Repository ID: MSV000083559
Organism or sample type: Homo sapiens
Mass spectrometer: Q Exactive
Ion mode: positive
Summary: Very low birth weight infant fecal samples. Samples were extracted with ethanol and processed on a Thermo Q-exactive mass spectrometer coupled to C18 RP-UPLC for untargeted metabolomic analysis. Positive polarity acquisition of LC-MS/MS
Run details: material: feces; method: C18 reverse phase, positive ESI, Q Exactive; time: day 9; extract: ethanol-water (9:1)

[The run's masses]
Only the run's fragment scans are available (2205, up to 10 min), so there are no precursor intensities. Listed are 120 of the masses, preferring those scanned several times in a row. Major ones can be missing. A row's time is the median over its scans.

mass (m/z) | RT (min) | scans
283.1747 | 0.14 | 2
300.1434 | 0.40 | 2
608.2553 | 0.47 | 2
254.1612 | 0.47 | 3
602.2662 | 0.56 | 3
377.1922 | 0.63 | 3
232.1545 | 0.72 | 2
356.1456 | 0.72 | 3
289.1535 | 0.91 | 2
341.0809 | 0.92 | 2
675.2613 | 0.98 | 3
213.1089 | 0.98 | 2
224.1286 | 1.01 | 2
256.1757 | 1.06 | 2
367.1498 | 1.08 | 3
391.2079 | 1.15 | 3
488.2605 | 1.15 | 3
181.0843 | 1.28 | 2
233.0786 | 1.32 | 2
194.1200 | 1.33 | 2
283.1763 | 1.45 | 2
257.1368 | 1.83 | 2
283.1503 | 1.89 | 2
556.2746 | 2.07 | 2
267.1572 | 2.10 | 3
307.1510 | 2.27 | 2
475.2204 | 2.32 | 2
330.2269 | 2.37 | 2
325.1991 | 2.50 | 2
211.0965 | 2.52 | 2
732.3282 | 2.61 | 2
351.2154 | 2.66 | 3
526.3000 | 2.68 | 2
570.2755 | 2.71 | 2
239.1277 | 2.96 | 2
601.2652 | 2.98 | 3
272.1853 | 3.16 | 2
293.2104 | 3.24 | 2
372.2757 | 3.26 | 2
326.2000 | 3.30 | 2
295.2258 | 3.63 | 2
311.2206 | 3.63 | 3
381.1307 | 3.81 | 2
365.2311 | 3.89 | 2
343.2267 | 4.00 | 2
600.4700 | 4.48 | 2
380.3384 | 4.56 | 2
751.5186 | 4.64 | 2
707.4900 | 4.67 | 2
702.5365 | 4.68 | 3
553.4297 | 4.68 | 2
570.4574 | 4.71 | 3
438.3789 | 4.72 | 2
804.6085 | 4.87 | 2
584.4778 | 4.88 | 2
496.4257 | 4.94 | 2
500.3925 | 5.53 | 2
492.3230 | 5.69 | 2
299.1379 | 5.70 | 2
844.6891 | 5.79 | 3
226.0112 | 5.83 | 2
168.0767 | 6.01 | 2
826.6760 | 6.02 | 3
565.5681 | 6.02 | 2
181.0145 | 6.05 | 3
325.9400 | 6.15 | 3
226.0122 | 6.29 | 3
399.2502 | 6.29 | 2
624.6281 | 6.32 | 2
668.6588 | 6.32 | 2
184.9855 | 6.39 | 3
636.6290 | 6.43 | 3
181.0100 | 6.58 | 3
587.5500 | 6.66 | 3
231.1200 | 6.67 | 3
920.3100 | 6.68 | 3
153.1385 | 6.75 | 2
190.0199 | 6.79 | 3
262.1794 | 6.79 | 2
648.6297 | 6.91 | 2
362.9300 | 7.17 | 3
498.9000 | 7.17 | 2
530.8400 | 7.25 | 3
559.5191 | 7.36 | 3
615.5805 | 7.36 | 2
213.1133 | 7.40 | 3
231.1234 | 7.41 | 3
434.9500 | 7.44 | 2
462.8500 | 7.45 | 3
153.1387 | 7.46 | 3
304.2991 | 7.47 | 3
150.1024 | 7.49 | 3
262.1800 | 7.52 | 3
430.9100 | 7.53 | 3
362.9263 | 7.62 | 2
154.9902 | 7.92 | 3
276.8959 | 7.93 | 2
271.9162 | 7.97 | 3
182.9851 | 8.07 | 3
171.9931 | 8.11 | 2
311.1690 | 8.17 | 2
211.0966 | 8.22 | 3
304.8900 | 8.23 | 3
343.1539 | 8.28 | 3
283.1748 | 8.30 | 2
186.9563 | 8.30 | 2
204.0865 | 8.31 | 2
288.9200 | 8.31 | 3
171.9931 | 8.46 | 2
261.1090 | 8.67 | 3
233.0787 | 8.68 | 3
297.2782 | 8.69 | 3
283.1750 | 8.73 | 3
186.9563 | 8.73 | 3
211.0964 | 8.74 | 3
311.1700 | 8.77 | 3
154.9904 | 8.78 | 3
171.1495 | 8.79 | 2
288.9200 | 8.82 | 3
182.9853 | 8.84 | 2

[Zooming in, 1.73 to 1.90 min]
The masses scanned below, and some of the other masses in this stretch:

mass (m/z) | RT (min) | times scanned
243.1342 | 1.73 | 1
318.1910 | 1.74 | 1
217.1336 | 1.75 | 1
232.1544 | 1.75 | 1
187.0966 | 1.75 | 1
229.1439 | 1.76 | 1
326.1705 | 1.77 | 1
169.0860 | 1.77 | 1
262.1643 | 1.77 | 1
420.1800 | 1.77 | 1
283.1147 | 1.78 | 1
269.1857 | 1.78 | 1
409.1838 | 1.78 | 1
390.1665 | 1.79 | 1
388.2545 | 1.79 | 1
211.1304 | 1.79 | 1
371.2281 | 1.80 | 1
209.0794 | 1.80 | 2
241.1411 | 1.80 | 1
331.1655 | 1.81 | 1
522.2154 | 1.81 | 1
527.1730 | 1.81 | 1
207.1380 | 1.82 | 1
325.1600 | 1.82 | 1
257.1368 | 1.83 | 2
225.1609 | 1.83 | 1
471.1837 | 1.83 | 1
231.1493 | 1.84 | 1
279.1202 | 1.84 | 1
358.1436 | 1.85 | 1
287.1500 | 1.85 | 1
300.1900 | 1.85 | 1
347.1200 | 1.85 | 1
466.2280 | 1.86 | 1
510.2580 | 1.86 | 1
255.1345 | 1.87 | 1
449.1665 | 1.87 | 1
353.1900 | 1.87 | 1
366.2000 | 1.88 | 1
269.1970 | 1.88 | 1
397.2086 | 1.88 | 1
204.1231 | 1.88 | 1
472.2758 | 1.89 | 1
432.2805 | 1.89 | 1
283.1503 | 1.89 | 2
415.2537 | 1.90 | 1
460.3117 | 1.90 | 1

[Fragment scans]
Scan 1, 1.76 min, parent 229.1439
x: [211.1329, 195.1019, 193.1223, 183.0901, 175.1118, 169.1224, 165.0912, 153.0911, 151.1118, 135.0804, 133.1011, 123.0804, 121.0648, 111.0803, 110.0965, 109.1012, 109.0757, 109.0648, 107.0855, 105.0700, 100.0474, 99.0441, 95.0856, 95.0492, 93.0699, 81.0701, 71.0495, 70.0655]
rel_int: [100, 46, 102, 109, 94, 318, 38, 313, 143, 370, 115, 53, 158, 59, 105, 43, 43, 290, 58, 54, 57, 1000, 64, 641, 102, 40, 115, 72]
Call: Ion C12H21O4+, likely [M+H]+ of C12H20O4; structure open. (p = 0.95).
Peak formulas, by exact mass:
- 71.0495 C4H7O+
- 93.0699 C7H9+
- 95.0492 C6H7O+
- 95.0856 C7H11+
- 99.0441 C5H7O2+
- 105.0700 C8H9+
- 107.0855 C8H11+
- 109.0648 C7H9O+
- 109.1012 C8H13+
- 111.0803 C7H11O+
- 121.0648 C8H9O+
- 123.0804 C8H11O+
- 133.1011 C10H13+
- 135.0804 C9H11O+
- 151.1118 C10H15O+ loss of C2H6O3
- 153.0911 C9H13O2+ loss of C3H8O2
- 169.1224 C10H17O2+ loss of C2H4O2
- 175.1118 C12H15O+ loss of 3 H2O
- 193.1223 C12H17O2+ loss of 2 H2O
- 195.1019 C11H15O3+
- 211.1329 C12H19O3+ loss of H2O

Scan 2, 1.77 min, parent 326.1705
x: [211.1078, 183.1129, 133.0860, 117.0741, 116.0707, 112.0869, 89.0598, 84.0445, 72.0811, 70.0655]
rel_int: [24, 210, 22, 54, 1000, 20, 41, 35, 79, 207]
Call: Ion formula C15H24N3O5+; adduct and structure open. (p = 0.97). Class: Carboxylic acids and derivatives.
Peak formulas, by exact mass:
- 70.0655 C4H8N+
- 72.0811 C4H10N+
- 89.0598 C4H9O2+
- 116.0707 C5H10NO2+
- 183.1129 C9H15N2O2+
Chance of each structure:
- 0.10 Glu-Val-Pro, CC(C)C(NC(=O)C(N)CCC(=O)O)C(=O)N1CCCC1C(=O)O as [M+H-H2O]+
- 0.07 CC(C)C(NC(=O)C1CCC(=O)N1)C(=O)N1CCCC1C(=O)O as [M+H]+ (in silico)
- 0.83 not listed

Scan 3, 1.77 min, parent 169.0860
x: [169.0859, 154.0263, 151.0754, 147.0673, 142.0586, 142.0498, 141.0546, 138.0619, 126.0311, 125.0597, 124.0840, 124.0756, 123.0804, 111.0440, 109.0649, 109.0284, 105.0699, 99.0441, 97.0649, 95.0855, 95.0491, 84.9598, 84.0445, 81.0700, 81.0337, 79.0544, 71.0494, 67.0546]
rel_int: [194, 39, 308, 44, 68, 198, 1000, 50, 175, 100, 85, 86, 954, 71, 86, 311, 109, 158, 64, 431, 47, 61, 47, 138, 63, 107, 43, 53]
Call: Ion formula C9H13O3+; adduct and structure open. (p = 1.00).
Peak formulas, by exact mass:
- 67.0546 C5H7+
- 71.0494 C4H7O+ loss of C5H6O2
- 79.0544 C6H7+ loss of C3H6O3
- 81.0337 C5H5O+ loss of C4H8O2
- 81.0700 C6H9+ loss of C3H4O3
- 95.0491 C6H7O+ loss of C3H6O2
- 95.0855 C7H11+ loss of C2H2O3
- 97.0649 C6H9O+ loss of C3H4O2
- 99.0441 C5H7O2+ loss of C4H6O
- 105.0699 C8H9+ loss of CH2O2 + H2O
- 109.0284 C6H5O2+ loss of C3H8O
- 109.0649 C7H9O+ loss of C2H4O2
- 111.0440 C6H7O2+ loss of C3H6O
- 123.0804 C8H11O+ loss of CH2O2
- 125.0597 C7H9O2+ loss of C2H4O
- 126.0311 C6H6O3+•
- 141.0546 C7H9O3+ loss of C2H4
- 151.0754 C9H11O2+ loss of H2O
- 169.0859 C9H13O3+ (precursor)

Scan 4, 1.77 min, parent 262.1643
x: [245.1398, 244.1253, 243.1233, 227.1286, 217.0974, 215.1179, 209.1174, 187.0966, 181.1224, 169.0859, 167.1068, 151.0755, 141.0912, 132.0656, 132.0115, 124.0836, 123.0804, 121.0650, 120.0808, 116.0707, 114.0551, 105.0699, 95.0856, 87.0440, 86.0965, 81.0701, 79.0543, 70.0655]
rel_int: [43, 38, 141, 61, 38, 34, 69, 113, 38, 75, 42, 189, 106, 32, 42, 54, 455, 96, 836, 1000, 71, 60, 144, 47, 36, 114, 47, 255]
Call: Ion formula C12H24NO5+; adduct and structure open. (p = 0.97).
Peak formulas, by exact mass:
- 79.0543 C6H7+
- 81.0701 C6H9+
- 87.0440 C4H7O2+
- 95.0856 C7H11+
- 105.0699 C8H9+
- 121.0650 C8H9O+
- 123.0804 C8H11O+
- 141.0912 C8H13O2+
- 151.0755 C9H11O2+
- 167.1068 C10H15O2+
- 169.0859 C9H13O3+
- 187.0966 C9H15O4+ loss of C3H9NO
- 209.1174 C12H17O3+ loss of 2 H2O + NH3
- 227.1286 C12H19O4+ loss of H2O + NH3
- 245.1398 C12H21O5+ loss of NH3

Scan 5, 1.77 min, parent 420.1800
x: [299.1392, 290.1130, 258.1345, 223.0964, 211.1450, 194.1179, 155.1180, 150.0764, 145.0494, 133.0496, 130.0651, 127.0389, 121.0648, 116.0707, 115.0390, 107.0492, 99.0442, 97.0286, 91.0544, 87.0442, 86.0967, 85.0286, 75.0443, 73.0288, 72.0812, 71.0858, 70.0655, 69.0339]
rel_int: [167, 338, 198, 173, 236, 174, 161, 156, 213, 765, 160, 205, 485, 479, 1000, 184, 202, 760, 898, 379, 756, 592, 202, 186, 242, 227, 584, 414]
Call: Tentative formulas, best first: C25H26NO5+, score 0.61; C17H30N3O7S+, score 0.13. If right, neutral C25H25NO5, [M+H]+. Assuming C25H26NO5+: fragments: 223.0964 C12H15O4+, 194.1179 C11H16NO2+, 150.0764 C5H12NO4+, 145.0494 C6H9O4+, 133.0496 C5H9O4+, 130.0651 C9H8N+, 127.0389 C6H7O3+, 121.0648 C8H9O+, 116.0707 C5H10NO2+, 115.0390 C5H7O3+, 107.0492 C7H7O+, 99.0442 C5H7O2+, 97.0286 C5H5O2+, 91.0544 C7H7+, 87.0442 C4H7O2+, 86.0967 C5H12N+, 85.0286 C4H5O2+, 75.0443 C3H7O2+, 73.0288 C3H5O2+, 72.0812 C4H10N+, 71.0858 C5H11+, 70.0655 C4H8N+, 69.0339 C4H5O+. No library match.

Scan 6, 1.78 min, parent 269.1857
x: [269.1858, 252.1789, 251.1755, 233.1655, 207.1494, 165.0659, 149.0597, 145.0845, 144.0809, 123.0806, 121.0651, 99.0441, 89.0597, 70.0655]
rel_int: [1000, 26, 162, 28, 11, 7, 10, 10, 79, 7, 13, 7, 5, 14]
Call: Ion C14H25N2O3+, likely [M+H]+ of C14H24N2O3; structure open. (p = 0.89).
Peak formulas, by exact mass:
- 70.0655 C4H8N+
- 99.0441 C5H7O2+
- 121.0651 C8H9O+
- 123.0806 C8H11O+
- 144.0809 C10H10N+
- 207.1494 C12H19N2O+ loss of C2H6O2
- 233.1655 C14H21N2O+ loss of 2 H2O
- 251.1755 C14H23N2O2+ loss of H2O
- 269.1858 C14H25N2O3+ (precursor)

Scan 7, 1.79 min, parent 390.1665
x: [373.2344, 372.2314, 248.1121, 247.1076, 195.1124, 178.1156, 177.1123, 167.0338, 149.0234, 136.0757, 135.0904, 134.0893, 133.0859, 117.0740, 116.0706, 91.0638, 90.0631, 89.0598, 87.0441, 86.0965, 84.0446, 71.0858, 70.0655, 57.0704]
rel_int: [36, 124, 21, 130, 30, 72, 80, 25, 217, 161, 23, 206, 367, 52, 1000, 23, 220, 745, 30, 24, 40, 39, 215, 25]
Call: Best ion formula, uncertain: C19H24N3O6+. (p = 0.57).
Peak formulas, by exact mass:
- 70.0655 C4H8N+
- 89.0598 C4H9O2+
- 116.0706 C5H10NO2+
- 133.0859 C6H13O3+
- 136.0757 C8H10NO+
- 149.0234 C8H5O3+
- 177.1123 C8H17O4+
- 247.1076 C13H15N2O3+
Chance of each structure:
- 0.21 O=C1CCC(C(=O)NC(Cc2ccc(O)cc2)C(=O)N2CCCC2C(=O)O)N1 as [M+H]+
- 0.04 Glu-Tyr-Pro, NC(CCC(=O)O)C(=O)NC(Cc1ccc(O)cc1)C(=O)N1CCCC1C(=O)O as [M+H-H2O]+
- 0.75 not listed

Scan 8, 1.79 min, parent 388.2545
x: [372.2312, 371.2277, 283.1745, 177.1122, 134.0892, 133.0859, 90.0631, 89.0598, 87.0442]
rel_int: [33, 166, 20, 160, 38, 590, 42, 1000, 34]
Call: [M+NH4]+ of C16H34O9: Octaethylene glycol, OCCOCCOCCOCCOCCOCCOCCOCCO. (p = 0.90). Class: Organooxygen compounds.
Peak formulas, by exact mass:
- 89.0598 C4H9O2+
- 133.0859 C6H13O3+
- 177.1122 C8H17O4+
- 371.2277 C16H35O9+ loss of NH3
Chance of each structure for C16H34O9 [M+NH4]+:
- 0.90 Octaethylene glycol, OCCOCCOCCOCCOCCOCCOCCOCCO
- 0.10 not listed

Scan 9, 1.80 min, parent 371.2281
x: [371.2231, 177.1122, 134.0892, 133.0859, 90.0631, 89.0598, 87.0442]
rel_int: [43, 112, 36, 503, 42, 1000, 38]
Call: [M+H]+ of C16H34O9: Octaethylene glycol, OCCOCCOCCOCCOCCOCCOCCOCCO. (p = 0.92). Class: Organooxygen compounds.
Peak formulas, by exact mass:
- 89.0598 C4H9O2+
- 133.0859 C6H13O3+
- 177.1122 C8H17O4+
Chance of each structure for C16H34O9 [M+H]+:
- 0.92 Octaethylene glycol, OCCOCCOCCOCCOCCOCCOCCOCCO
- 0.08 not listed

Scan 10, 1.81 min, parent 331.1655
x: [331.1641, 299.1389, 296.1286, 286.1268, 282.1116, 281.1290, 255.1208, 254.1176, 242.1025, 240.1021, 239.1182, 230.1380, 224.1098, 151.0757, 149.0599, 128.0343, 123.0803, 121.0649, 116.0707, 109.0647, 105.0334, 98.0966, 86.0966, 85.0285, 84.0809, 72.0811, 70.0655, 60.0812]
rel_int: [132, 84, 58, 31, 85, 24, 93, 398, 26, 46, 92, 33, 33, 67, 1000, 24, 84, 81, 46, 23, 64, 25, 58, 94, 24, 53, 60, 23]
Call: Ion formula C18H23N2O4+; adduct and structure open. (p = 0.97).
Peak formulas, by exact mass:
- 70.0655 C4H8N+
- 72.0811 C4H10N+
- 85.0285 C4H5O2+
- 86.0966 C5H12N+
- 105.0334 C7H5O+
- 116.0707 C5H10NO2+
- 121.0649 C8H9O+
- 123.0803 C8H11O+
- 149.0599 C9H9O2+
- 151.0757 C9H11O2+
- 239.1182 C15H15N2O+ loss of C3H8O3
- 240.1021 C15H14NO2+ loss of C3H9NO2
- 254.1176 C16H16NO2+ loss of C2H7NO2
- 282.1116 C17H16NO3+
- 296.1286 C18H18NO3+ loss of H2O + NH3
- 299.1389 C17H19N2O3+ loss of CH4O
- 331.1641 C18H23N2O4+ (precursor)

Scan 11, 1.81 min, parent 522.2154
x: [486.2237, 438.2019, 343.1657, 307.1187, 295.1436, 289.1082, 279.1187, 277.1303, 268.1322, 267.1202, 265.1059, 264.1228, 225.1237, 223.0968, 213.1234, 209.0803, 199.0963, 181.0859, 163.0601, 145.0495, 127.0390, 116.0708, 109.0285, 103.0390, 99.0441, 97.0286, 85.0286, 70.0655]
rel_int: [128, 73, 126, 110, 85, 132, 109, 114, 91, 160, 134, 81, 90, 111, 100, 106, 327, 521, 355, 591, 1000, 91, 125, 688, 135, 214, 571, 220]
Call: Ion formula C22H36NO13+; adduct and structure open. (p = 0.99).
Peak formulas, by exact mass:
- 85.0286 C4H5O2+
- 97.0286 C5H5O2+
- 99.0441 C5H7O2+
- 103.0390 C4H7O3+
- 109.0285 C6H5O2+
- 127.0390 C6H7O3+
- 145.0495 C6H9O4+
- 163.0601 C6H11O5+
- 181.0859 C10H13O3+
- 199.0963 C10H15O4+
- 209.0803 C11H13O4+
- 223.0968 C12H15O4+
- 264.1228 C14H18NO4+
- 265.1059 C14H17O5+
- 268.1322 C17H18NO2+
- 277.1303 C15H19NO4+•

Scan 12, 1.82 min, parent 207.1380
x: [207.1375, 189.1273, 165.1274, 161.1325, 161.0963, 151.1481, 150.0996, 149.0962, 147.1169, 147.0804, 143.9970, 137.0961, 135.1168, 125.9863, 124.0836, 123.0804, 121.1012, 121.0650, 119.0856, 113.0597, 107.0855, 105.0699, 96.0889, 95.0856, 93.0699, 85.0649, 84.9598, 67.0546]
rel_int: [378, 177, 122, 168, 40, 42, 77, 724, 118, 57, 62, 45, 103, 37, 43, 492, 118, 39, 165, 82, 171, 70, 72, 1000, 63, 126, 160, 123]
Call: Ion formula C13H19O2+; adduct and structure open. (p = 1.00).
Peak formulas, by exact mass:
- 67.0546 C5H7+
- 85.0649 C5H9O+
- 93.0699 C7H9+
- 95.0856 C7H11+
- 105.0699 C8H9+
- 107.0855 C8H11+
- 113.0597 C6H9O2+ loss of C7H10
- 119.0856 C9H11+ loss of C4H8O2
- 121.1012 C9H13+ loss of C4H6O2
- 123.0804 C8H11O+ loss of C5H8O
- 135.1168 C10H15+ loss of C3H4O2
- 137.0961 C9H13O+ loss of C4H6O
- 147.0804 C10H11O+ loss of C3H8O
- 147.1169 C11H15+ loss of C2H4O2
- 149.0962 C10H13O+ loss of C3H6O
- 151.1481 C11H19+ loss of C2O2
- 161.0963 C11H13O+ loss of C2H6O
- 161.1325 C12H17+ loss of CH2O2
- 165.1274 C11H17O+ loss of C2H2O
- 189.1273 C13H17O+ loss of H2O
- 207.1375 C13H19O2+ (precursor)
Chance of each structure for C13H18O2 [M+H]+:
- 0.08 4-Oxo-b-ionone, CC(=O)C=CC1=C(C)C(=O)CCC1(C)C
- 0.05 3,5,5-trimethyl-4-[(E)-3-oxobut-1-enyl]cyclohex-2-en-1-one, CC(=O)C=CC1C(C)=CC(=O)CC1(C)C
- 0.87 not listed

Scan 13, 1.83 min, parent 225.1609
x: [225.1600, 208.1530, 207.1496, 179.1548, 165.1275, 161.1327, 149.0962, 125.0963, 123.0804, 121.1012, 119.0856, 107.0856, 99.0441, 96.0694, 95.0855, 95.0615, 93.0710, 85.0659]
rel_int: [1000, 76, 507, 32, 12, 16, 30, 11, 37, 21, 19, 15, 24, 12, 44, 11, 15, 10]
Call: Ion C12H21N2O2+, likely [M+H]+ of C12H20N2O2; structure open. (p = 0.94).
Peak formulas, by exact mass:
- 95.0855 C7H11+
- 99.0441 C5H7O2+
- 121.1012 C9H13+
- 123.0804 C8H11O+
- 149.0962 C10H13O+ loss of C2H8N2O
- 179.1548 C11H19N2+ loss of CH2O2
- 207.1496 C12H19N2O+ loss of H2O
- 225.1600 C12H21N2O2+ (precursor)

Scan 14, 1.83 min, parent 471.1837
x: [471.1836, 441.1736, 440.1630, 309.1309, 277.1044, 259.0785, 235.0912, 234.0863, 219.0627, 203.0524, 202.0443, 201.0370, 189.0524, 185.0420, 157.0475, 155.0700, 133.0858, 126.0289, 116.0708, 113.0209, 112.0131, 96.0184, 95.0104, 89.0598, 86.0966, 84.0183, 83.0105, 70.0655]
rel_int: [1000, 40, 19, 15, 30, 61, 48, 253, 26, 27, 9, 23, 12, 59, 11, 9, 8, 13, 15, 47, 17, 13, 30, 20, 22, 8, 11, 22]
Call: Ion C20H32NaO11+, likely [M+Na]+ of C20H32O11; structure open. (p = 0.98). Class: Benzene and substituted derivatives.
Peak formulas, by exact mass:
- 83.0105 C2H4NaO2+
- 89.0598 C4H9O2+
- 95.0104 C3H4NaO2+
- 113.0209 C3H6NaO3+
- 157.0475 C5H10NaO4+
- 185.0420 C6H10NaO5+
- 189.0524 C9H10NaO3+
- 201.0370 C6H10NaO6+
- 203.0524 C6H12NaO6+
- 219.0627 C10H12NaO4+
- 234.0863 C11H15NaO4+•
- 259.0785 C9H16NaO7+
- 277.1044 C13H18NaO5+
- 309.1309 C14H22NaO6+
- 441.1736 C19H30NaO10+ loss of CH2O
- 471.1836 C20H32NaO11+ (precursor)
Chance of each structure for C20H32O11 [M+Na]+:
- 0.19 COc1cc(CCCO)cc(OC)c1OC(CO)COC1OC(CO)C(O)C(O)C1O (in silico)
- 0.13 COc1cc(OC(CO)COC2OC(CO)C(O)C(O)C2O)c(OC)cc1CCCO
- 0.68 not listed

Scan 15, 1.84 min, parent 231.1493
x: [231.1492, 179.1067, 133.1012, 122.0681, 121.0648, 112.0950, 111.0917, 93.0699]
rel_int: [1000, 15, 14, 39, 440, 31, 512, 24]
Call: Ion formula C14H19N2O+; adduct and structure open. (p = 0.99).
Peak formulas, by exact mass:
- 93.0699 C7H9+
- 111.0917 C6H11N2+
- 121.0648 C8H9O+
- 231.1492 C14H19N2O+ (precursor)

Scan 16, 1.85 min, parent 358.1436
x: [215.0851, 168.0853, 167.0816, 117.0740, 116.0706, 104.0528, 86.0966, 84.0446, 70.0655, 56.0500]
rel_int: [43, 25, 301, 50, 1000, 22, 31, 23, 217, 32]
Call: Ion C15H24N3O5S+, likely [M+H]+ of C15H23N3O5S; structure open. (p = 0.93).
Peak formulas, by exact mass:
- 70.0655 C4H8N+
- 116.0706 C5H10NO2+
- 167.0816 C8H11N2O2+
- 215.0851 C9H15N2O2S+
Chance of each structure:
- 0.20 CSCCC(NC(=O)C1CCC(=O)N1)C(=O)N1CCCC1C(=O)O as [M+H]+ (in silico)
- 0.05 Glu-Met-Pro, CSCCC(NC(=O)C(N)CCC(=O)O)C(=O)N1CCCC1C(=O)O as [M+H-H2O]+
- 0.75 not listed

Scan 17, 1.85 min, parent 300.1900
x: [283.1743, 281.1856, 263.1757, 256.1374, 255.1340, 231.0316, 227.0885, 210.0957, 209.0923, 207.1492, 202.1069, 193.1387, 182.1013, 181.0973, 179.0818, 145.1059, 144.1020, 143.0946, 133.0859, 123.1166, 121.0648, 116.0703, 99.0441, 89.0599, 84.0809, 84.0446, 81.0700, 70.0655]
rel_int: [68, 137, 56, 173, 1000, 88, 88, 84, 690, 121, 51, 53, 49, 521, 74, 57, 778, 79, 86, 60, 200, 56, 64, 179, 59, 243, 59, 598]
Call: Small ions: 123.1166 C9H15+, 116.0703 C5H10NO2+, 89.0599 C4H9O2+, 84.0809 C5H10N+, 84.0446 C4H6NO+, 81.0700 C6H9+, 70.0655 C4H8N+. Possible markers: 89.0599 (polyethylene glycol unit), 84.0446 (glutamate or glutamine fragment), 70.0655 (proline immonium). No formula scored well. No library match.

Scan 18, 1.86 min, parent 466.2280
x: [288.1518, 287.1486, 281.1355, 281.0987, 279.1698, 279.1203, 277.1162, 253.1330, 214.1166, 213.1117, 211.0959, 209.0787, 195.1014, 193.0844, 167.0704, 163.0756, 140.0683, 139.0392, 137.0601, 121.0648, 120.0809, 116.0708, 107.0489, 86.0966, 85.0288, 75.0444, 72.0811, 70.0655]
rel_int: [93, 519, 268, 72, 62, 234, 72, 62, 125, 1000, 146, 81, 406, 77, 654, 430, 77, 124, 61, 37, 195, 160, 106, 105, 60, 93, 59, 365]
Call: Appears at about the same time as scan 14, and the two masses fit one molecule, C20H32O11, as [M+Na]+ there and [M+NH4]+ here. So this ion is probably C20H36NO11+.
Peak formulas, by exact mass:
- 75.0444 C3H7O2+
- 85.0288 C4H5O2+
- 107.0489 C7H7O+
- 137.0601 C8H9O2+
- 139.0392 C7H7O3+
- 163.0756 C10H11O2+
- 167.0704 C9H11O3+
- 195.1014 C11H15O3+
- 211.0959 C11H15O4+
- 213.1117 C11H17O4+
- 287.1486 C14H23O6+

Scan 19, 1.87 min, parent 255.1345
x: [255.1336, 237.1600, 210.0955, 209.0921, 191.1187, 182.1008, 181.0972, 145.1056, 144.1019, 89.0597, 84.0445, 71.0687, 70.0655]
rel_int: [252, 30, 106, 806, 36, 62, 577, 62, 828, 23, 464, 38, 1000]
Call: Ion formula C12H19N2O4+; adduct and structure open. (p = 1.00).
Peak formulas, by exact mass:
- 70.0655 C4H8N+
- 84.0445 C4H6NO+
- 144.1019 C7H14NO2+
- 181.0972 C9H13N2O2+ loss of C3H6O2
- 209.0921 C10H13N2O3+ loss of C2H6O
- 255.1336 C12H19N2O4+ (precursor)

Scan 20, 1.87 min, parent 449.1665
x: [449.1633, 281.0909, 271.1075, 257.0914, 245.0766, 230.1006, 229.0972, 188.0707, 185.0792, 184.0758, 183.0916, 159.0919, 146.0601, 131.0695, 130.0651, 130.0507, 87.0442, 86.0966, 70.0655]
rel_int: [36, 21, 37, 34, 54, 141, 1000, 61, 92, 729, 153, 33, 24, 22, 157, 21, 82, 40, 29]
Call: Small ions: 130.0651 C9H8N+, 87.0442 C4H7O2+. Possible markers: 130.0651 (indole methylene). Tentative formulas, best first: C20H25N4O8+, score 0.16. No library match.

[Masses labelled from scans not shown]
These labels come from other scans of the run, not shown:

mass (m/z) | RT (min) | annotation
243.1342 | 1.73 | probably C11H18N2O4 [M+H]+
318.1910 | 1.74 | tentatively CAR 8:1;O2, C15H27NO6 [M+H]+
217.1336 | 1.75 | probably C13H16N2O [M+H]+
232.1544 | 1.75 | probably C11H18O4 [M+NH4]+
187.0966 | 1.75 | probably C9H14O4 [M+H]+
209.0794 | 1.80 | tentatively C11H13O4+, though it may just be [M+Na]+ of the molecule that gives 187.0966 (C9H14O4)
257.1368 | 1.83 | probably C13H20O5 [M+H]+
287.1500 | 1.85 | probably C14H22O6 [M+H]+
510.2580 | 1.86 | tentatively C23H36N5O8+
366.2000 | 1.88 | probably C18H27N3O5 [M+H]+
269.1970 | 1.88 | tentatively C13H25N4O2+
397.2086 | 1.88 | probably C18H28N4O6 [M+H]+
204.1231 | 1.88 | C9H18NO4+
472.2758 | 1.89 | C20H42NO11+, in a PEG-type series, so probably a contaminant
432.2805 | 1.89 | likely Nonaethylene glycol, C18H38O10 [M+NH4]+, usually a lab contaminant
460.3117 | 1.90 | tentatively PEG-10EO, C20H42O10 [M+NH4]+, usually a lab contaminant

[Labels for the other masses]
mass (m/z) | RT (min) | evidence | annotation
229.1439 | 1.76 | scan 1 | probably C12H20O4 [M+H]+
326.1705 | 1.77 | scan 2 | C15H24N3O5+
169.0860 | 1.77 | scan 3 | C9H13O3+
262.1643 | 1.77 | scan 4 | C12H24NO5+
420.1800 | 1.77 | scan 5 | not assigned
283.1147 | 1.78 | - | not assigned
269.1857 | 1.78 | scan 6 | probably C14H24N2O3 [M+H]+
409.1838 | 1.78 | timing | probably [M+K]+ of the molecule that gives 388.2545 (Octaethylene glycol), usually a lab contaminant
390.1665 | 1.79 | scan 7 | tentatively C19H24N3O6+
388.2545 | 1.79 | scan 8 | Octaethylene glycol, C16H34O9 [M+NH4]+, usually a lab contaminant
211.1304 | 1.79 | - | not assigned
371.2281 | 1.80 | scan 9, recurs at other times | Octaethylene glycol, C16H34O9 [M+H]+, usually a lab contaminant (perhaps background, or a peak's tail)
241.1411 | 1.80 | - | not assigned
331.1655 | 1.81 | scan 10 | C18H23N2O4+
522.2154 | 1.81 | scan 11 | C22H36NO13+
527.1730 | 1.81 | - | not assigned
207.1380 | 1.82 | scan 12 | C13H19O2+
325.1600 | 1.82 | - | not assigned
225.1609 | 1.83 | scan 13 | probably C12H20N2O2 [M+H]+
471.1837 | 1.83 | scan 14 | probably C20H32O11 [M+Na]+
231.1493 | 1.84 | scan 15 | C14H19N2O+
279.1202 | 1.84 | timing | probably [M+Na]+ of the molecule that gives 257.1368 (C13H20O5)
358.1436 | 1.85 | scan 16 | probably C15H23N3O5S [M+H]+
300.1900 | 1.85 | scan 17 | not assigned
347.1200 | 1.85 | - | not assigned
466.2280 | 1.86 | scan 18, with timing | probably [M+NH4]+ of the molecule that gives 471.1837 (C20H32O11)
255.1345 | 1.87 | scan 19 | C12H19N2O4+
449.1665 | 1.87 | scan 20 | not assigned
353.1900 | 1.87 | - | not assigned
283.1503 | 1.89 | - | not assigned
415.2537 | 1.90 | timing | probably [M+H]+ of the molecule that gives 432.2805 (likely Nonaethylene glycol), usually a lab contaminant

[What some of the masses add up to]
- At 1.79 min, 2 masses probably come from one molecule, Octaethylene glycol (C16H34O9), usually a lab contaminant: 388.2545 [M+NH4]+ and 409.1838 [M+K]+.
- At 1.83 min, 2 masses probably come from one molecule, C13H20O5: 257.1368 [M+H]+ and 279.1202 [M+Na]+.
- At 1.83 min, 2 masses probably come from one molecule, C20H32O11: 471.1837 [M+Na]+ and 466.2280 [M+NH4]+.
- At 1.89 min, 2 masses probably come from one molecule, likely Nonaethylene glycol (C18H38O10), usually a lab contaminant: 432.2805 [M+NH4]+ and 415.2537 [M+H]+.